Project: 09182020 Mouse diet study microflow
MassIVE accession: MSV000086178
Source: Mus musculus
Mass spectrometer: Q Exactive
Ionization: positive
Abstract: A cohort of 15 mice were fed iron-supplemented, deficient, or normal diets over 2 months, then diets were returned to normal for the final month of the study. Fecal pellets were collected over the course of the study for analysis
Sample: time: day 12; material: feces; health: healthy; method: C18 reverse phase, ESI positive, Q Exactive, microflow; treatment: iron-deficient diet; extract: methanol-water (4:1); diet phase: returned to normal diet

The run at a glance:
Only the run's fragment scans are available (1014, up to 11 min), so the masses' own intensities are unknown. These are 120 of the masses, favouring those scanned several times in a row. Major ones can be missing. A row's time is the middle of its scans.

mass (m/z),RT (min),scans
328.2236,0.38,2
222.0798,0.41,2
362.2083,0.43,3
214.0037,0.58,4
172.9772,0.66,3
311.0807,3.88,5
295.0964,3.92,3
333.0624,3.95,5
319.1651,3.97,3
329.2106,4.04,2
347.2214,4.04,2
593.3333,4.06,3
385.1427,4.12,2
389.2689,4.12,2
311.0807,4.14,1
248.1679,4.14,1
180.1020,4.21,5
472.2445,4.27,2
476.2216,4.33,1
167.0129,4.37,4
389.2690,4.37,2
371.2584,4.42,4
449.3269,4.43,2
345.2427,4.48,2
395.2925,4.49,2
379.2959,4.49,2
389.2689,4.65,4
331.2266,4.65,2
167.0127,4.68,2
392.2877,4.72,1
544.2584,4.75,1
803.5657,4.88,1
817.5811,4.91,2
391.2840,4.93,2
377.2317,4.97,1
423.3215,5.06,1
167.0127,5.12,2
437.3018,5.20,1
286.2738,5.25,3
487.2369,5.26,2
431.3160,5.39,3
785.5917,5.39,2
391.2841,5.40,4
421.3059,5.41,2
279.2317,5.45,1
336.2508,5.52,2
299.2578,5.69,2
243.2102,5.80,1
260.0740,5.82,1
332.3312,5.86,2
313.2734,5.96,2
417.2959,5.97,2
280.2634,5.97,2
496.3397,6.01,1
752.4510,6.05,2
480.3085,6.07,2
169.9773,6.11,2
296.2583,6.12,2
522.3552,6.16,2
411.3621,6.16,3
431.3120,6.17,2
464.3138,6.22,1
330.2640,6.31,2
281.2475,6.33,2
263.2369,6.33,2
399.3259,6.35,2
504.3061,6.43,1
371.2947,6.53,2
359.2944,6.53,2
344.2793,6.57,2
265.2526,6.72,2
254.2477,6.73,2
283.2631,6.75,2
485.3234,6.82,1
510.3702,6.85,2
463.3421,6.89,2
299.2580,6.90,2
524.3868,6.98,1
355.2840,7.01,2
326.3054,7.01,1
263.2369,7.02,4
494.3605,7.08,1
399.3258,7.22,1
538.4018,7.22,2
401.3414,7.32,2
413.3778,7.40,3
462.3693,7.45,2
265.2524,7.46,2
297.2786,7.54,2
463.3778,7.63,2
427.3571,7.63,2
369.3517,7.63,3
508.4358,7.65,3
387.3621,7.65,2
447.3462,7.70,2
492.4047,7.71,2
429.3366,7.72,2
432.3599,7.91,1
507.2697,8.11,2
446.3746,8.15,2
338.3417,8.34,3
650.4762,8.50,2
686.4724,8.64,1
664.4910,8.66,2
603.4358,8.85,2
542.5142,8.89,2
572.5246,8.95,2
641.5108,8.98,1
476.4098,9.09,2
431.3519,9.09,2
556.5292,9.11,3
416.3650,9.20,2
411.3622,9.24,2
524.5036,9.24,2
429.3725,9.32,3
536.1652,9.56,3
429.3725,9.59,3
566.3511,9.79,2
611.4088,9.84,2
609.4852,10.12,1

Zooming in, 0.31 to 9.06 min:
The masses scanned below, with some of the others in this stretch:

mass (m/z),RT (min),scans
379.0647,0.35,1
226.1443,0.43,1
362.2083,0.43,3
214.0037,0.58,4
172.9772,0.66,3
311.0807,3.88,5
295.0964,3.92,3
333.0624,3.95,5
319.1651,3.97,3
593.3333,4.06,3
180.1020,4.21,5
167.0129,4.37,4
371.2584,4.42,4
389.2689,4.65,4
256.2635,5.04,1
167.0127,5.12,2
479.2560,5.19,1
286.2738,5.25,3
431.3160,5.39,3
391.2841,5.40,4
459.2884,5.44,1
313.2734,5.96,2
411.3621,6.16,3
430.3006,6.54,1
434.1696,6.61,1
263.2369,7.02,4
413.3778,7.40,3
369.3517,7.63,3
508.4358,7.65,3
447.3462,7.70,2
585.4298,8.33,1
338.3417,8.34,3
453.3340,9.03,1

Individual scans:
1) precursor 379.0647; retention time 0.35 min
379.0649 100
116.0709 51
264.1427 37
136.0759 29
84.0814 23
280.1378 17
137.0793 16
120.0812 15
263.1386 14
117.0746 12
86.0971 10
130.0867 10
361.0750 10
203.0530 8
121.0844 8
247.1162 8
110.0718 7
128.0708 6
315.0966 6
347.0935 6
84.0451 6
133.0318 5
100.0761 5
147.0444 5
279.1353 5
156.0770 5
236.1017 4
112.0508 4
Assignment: By mass alone: 156.0770 C6H10N3O2+, 136.0759 C8H10NO+, 130.0867 C6H12NO2+, 128.0708 C6H10NO2+, 120.0812 C8H10N+, 116.0709 C5H10NO2+, 112.0508 C4H6N3O+, 110.0718 C5H8N3+, 100.0761 C5H10NO+, 86.0971 C5H12N+, 84.0814 C5H10N+. Formula: undetermined. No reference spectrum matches.

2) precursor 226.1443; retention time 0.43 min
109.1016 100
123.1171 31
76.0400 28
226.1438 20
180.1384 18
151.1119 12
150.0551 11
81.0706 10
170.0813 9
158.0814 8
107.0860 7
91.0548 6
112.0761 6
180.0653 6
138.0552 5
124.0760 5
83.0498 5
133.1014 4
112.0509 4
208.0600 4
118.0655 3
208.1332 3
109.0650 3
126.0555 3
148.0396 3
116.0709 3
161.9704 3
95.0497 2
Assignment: Ion C12H20NO3+, likely [M+H]+ of C12H19NO3; structure open. Estimated probability 0.74. Class: Carboxylic acids and derivatives.
Assigned peaks:
76.0400 C2H6NO2+ loss of C10H14O
81.0706 C6H9+ loss of C6H11NO3
83.0498 C5H7O+ loss of C7H13NO2
91.0548 C7H7+ loss of C5H13NO3
107.0860 C8H11+ loss of C4H9NO3
109.1016 C8H13+ loss of C4H7NO3
112.0761 C6H10NO+ loss of C6H10O2
123.1171 C9H15+ loss of C3H5NO3
124.0760 C7H10NO+ loss of C5H10O2
138.0552 C7H8NO2+ loss of C5H12O
151.1119 C10H15O+ loss of C2H5NO2
158.0814 C7H12NO3+ loss of C5H8
170.0813 C8H12NO3+ loss of C4H8
180.1384 C11H18NO+ loss of CH2O2
226.1438 precursor

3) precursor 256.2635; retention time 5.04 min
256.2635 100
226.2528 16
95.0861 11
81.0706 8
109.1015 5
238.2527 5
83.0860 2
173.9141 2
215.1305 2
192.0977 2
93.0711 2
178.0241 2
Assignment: Ion C16H34NO+, likely [M+H]+ of C16H33NO; structure open. Estimated probability 0.81.
Assigned peaks:
81.0706 C6H9+
83.0860 C6H11+ loss of C10H23NO
95.0861 C7H11+
109.1015 C8H13+
226.2528 C15H32N+ loss of CH2O
238.2527 C16H32N+ loss of H2O
256.2635 precursor

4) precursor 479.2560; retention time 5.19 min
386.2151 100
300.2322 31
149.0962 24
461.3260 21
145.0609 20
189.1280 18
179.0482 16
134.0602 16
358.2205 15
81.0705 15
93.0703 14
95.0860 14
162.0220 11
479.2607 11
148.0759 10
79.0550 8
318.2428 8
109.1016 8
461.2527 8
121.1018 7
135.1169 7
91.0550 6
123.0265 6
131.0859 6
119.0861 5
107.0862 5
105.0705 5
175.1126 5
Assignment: By mass alone: 149.0962 C10H13O+, 145.0609 C5H9N2O3+, 135.1169 C10H15+, 131.0859 C10H11+, 119.0861 C9H11+, 109.1016 C8H13+, 107.0862 C8H11+, 95.0860 C7H11+, 93.0703 C7H9+, 81.0705 C6H9+. Formula: undetermined. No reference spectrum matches.

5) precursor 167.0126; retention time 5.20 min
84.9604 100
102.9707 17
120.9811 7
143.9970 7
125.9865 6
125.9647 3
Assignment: Reads as calcium adduct ion (CaC5H7N2O2+). Estimated probability 0.89.

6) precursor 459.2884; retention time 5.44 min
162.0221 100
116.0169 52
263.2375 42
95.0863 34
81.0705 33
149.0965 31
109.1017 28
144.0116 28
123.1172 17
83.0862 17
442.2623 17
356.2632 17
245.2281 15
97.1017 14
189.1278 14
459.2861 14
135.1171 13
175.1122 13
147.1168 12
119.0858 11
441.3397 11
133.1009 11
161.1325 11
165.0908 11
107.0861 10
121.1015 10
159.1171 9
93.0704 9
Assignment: Tentative composition C23H43N2O5S+. Estimated probability 0.54.
Assigned peaks:
81.0705 C6H9+
83.0862 C6H11+
93.0704 C7H9+
95.0863 C7H11+
97.1017 C7H13+
107.0861 C8H11+
109.1017 C8H13+
116.0169 C4H6NOS+
119.0858 C9H11+
123.1172 C9H15+
133.1009 C10H13+
135.1171 C10H15+
144.0116 C5H6NO2S+
147.1168 C11H15+
149.0965 C10H13O+
159.1171 C12H15+
161.1325 C12H17+
162.0221 C5H8NO3S+
165.0908 C10H13O2+
175.1122 C12H15O+
189.1278 C13H17O+
263.2375 C18H31O+ loss of C5H12N2O4S
356.2632 C20H38NO2S+ loss of C3H5NO3
442.2623 C23H40NO5S+ loss of NH3
459.2861 precursor
Structure candidates for C23H42N2O5S [M+H]+, most likely first:
CCCCCCCCCCCCC=CC(CCC(=O)O)SCC(N)C(=O)NCC(=O)O 6%
CCCCCCCCCCCCCC=CC(CC(=O)O)SCC(N)C(=O)NCC(=O)O (in silico) 3%
something else 91%

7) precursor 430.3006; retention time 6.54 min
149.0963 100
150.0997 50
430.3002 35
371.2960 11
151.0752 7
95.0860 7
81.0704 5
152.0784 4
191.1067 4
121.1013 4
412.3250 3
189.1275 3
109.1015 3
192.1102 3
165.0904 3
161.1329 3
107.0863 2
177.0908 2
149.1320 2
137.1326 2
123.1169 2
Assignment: By mass alone: 149.0963 C10H13O+, 95.0860 C7H11+, 81.0704 C6H9+. Formula: undetermined. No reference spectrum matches.

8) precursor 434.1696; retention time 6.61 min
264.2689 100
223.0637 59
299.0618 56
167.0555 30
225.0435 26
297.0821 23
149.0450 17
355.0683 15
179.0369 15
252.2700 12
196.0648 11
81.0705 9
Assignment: Likely siloxane background ion. Estimated probability 0.95.

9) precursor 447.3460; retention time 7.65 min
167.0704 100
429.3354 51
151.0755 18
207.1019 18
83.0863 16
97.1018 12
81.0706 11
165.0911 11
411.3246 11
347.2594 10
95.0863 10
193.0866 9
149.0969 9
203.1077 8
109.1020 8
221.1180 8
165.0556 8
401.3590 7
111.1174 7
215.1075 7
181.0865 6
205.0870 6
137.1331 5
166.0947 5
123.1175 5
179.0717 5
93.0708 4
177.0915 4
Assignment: Tentative composition C28H47O4+. Estimated probability 0.78.
Assigned peaks:
81.0706 C6H9+
83.0863 C6H11+
93.0708 C7H9+
95.0863 C7H11+
97.1018 C7H13+
109.1020 C8H13+
111.1174 C8H15+
123.1175 C9H15+
137.1331 C10H17+
149.0969 C10H13O+
151.0755 C9H11O2+
165.0556 C9H9O3+
165.0911 C10H13O2+
167.0704 C9H11O3+
177.0915 C11H13O2+
181.0865 C10H13O3+
193.0866 C11H13O3+
203.1077 C13H15O2+
205.0870 C12H13O3+
207.1019 C12H15O3+
215.1075 C14H15O2+
221.1180 C13H17O3+
347.2594 C22H35O3+ loss of C6H12O

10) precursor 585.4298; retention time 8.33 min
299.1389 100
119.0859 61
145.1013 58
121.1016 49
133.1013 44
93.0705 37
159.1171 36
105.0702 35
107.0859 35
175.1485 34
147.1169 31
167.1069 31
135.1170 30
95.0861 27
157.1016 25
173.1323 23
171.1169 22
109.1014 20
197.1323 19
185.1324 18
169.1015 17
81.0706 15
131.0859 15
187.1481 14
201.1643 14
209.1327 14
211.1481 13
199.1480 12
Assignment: [M+H]+ of C40H56O3; best candidate, uncertain: Antheraxanthin, CC(C=CC=C(C)C=CC1=C(C)CC(O)CC1(C)C)=CC=CC=C(C)C=CC=C(C)C=CC12OC1(C)CC(O)CC2(C)C. Estimated probability 0.52. Class: Prenol lipids.
Assigned peaks:
81.0706 C6H9+
93.0705 C7H9+
95.0861 C7H11+
105.0702 C8H9+
107.0859 C8H11+
109.1014 C8H13+
119.0859 C9H11+
131.0859 C10H11+
133.1013 C10H13+
135.1170 C10H15+
145.1013 C11H13+
147.1169 C11H15+
157.1016 C12H13+
159.1171 C12H15+
167.1069 C10H15O2+
169.1015 C13H13+
171.1169 C13H15+
173.1323 C13H17+
175.1485 C13H19+
185.1324 C14H17+
187.1481 C14H19+
197.1323 C15H17+
199.1480 C15H19+
201.1643 C15H21+
209.1327 C16H17+
211.1481 C16H19+
Structure candidates for C40H56O3 [M+H]+, most likely first:
Antheraxanthin, CC(C=CC=C(C)C=CC1=C(C)CC(O)CC1(C)C)=CC=CC=C(C)C=CC=C(C)C=CC12OC1(C)CC(O)CC2(C)C 52%
Flavoxanthin, CC(C=CC=C(C)C=CC1C(C)=CC(O)CC1(C)C)=CC=CC=C(C)C=CC=C(C)C1C=C2C(C)(C)CC(O)CC2(C)O1 14%
CC(C=CC=C(C)C=CC1C(C)=CC(O)CC1(C)C)=CC=CC=C(C)C=CC=C(C)C=CC1(O)C(C)=CC(O)CC1(C)C 7%
something else 27%

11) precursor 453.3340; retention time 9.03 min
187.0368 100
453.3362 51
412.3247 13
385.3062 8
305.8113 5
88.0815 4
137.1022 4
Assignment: Ion C28H46NaO3+, likely [M+Na]+ of C28H46O3; structure open. Another ion of the same compound would help confirm this. Estimated probability 0.71.
Assigned peaks:
187.0368 C9H8NaO3+
453.3362 precursor

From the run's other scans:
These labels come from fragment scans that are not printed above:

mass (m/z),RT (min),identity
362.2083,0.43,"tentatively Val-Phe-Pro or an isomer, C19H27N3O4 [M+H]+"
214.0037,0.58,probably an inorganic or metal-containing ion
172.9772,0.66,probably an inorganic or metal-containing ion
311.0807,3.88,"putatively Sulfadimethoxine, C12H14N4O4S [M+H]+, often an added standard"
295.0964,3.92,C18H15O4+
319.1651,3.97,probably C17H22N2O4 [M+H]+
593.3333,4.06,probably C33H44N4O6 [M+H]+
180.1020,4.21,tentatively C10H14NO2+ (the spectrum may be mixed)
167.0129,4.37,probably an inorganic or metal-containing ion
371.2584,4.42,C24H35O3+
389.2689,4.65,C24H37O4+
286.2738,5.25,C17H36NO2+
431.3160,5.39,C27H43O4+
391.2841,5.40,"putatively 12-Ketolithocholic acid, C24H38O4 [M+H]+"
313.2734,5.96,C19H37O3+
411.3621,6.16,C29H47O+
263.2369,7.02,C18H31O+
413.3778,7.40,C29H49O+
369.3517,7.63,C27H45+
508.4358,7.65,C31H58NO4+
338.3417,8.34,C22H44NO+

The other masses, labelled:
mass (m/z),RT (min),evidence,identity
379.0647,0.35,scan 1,unknown
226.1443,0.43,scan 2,probably C12H19NO3 [M+H]+
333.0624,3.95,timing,"probably [M+Na]+ of the molecule that gives 311.0807 (putatively Sulfadimethoxine), often an added standard"
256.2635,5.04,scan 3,probably C16H33NO [M+H]+
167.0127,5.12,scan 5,probably a calcium adduct ion
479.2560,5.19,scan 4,unknown
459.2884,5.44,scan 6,tentatively C23H43N2O5S+
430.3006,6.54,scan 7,unknown
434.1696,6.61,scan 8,probably a siloxane background ion
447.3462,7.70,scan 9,tentatively C28H47O4+
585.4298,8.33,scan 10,"tentatively Antheraxanthin, C40H56O3 [M+H]+"
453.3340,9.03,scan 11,probably C28H46O3 [M+Na]+

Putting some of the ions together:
- At 3.88 min, 2 masses probably come from one molecule, putatively Sulfadimethoxine (C12H14N4O4S), often an added standard: 311.0807 [M+H]+ and 333.0624 [M+Na]+.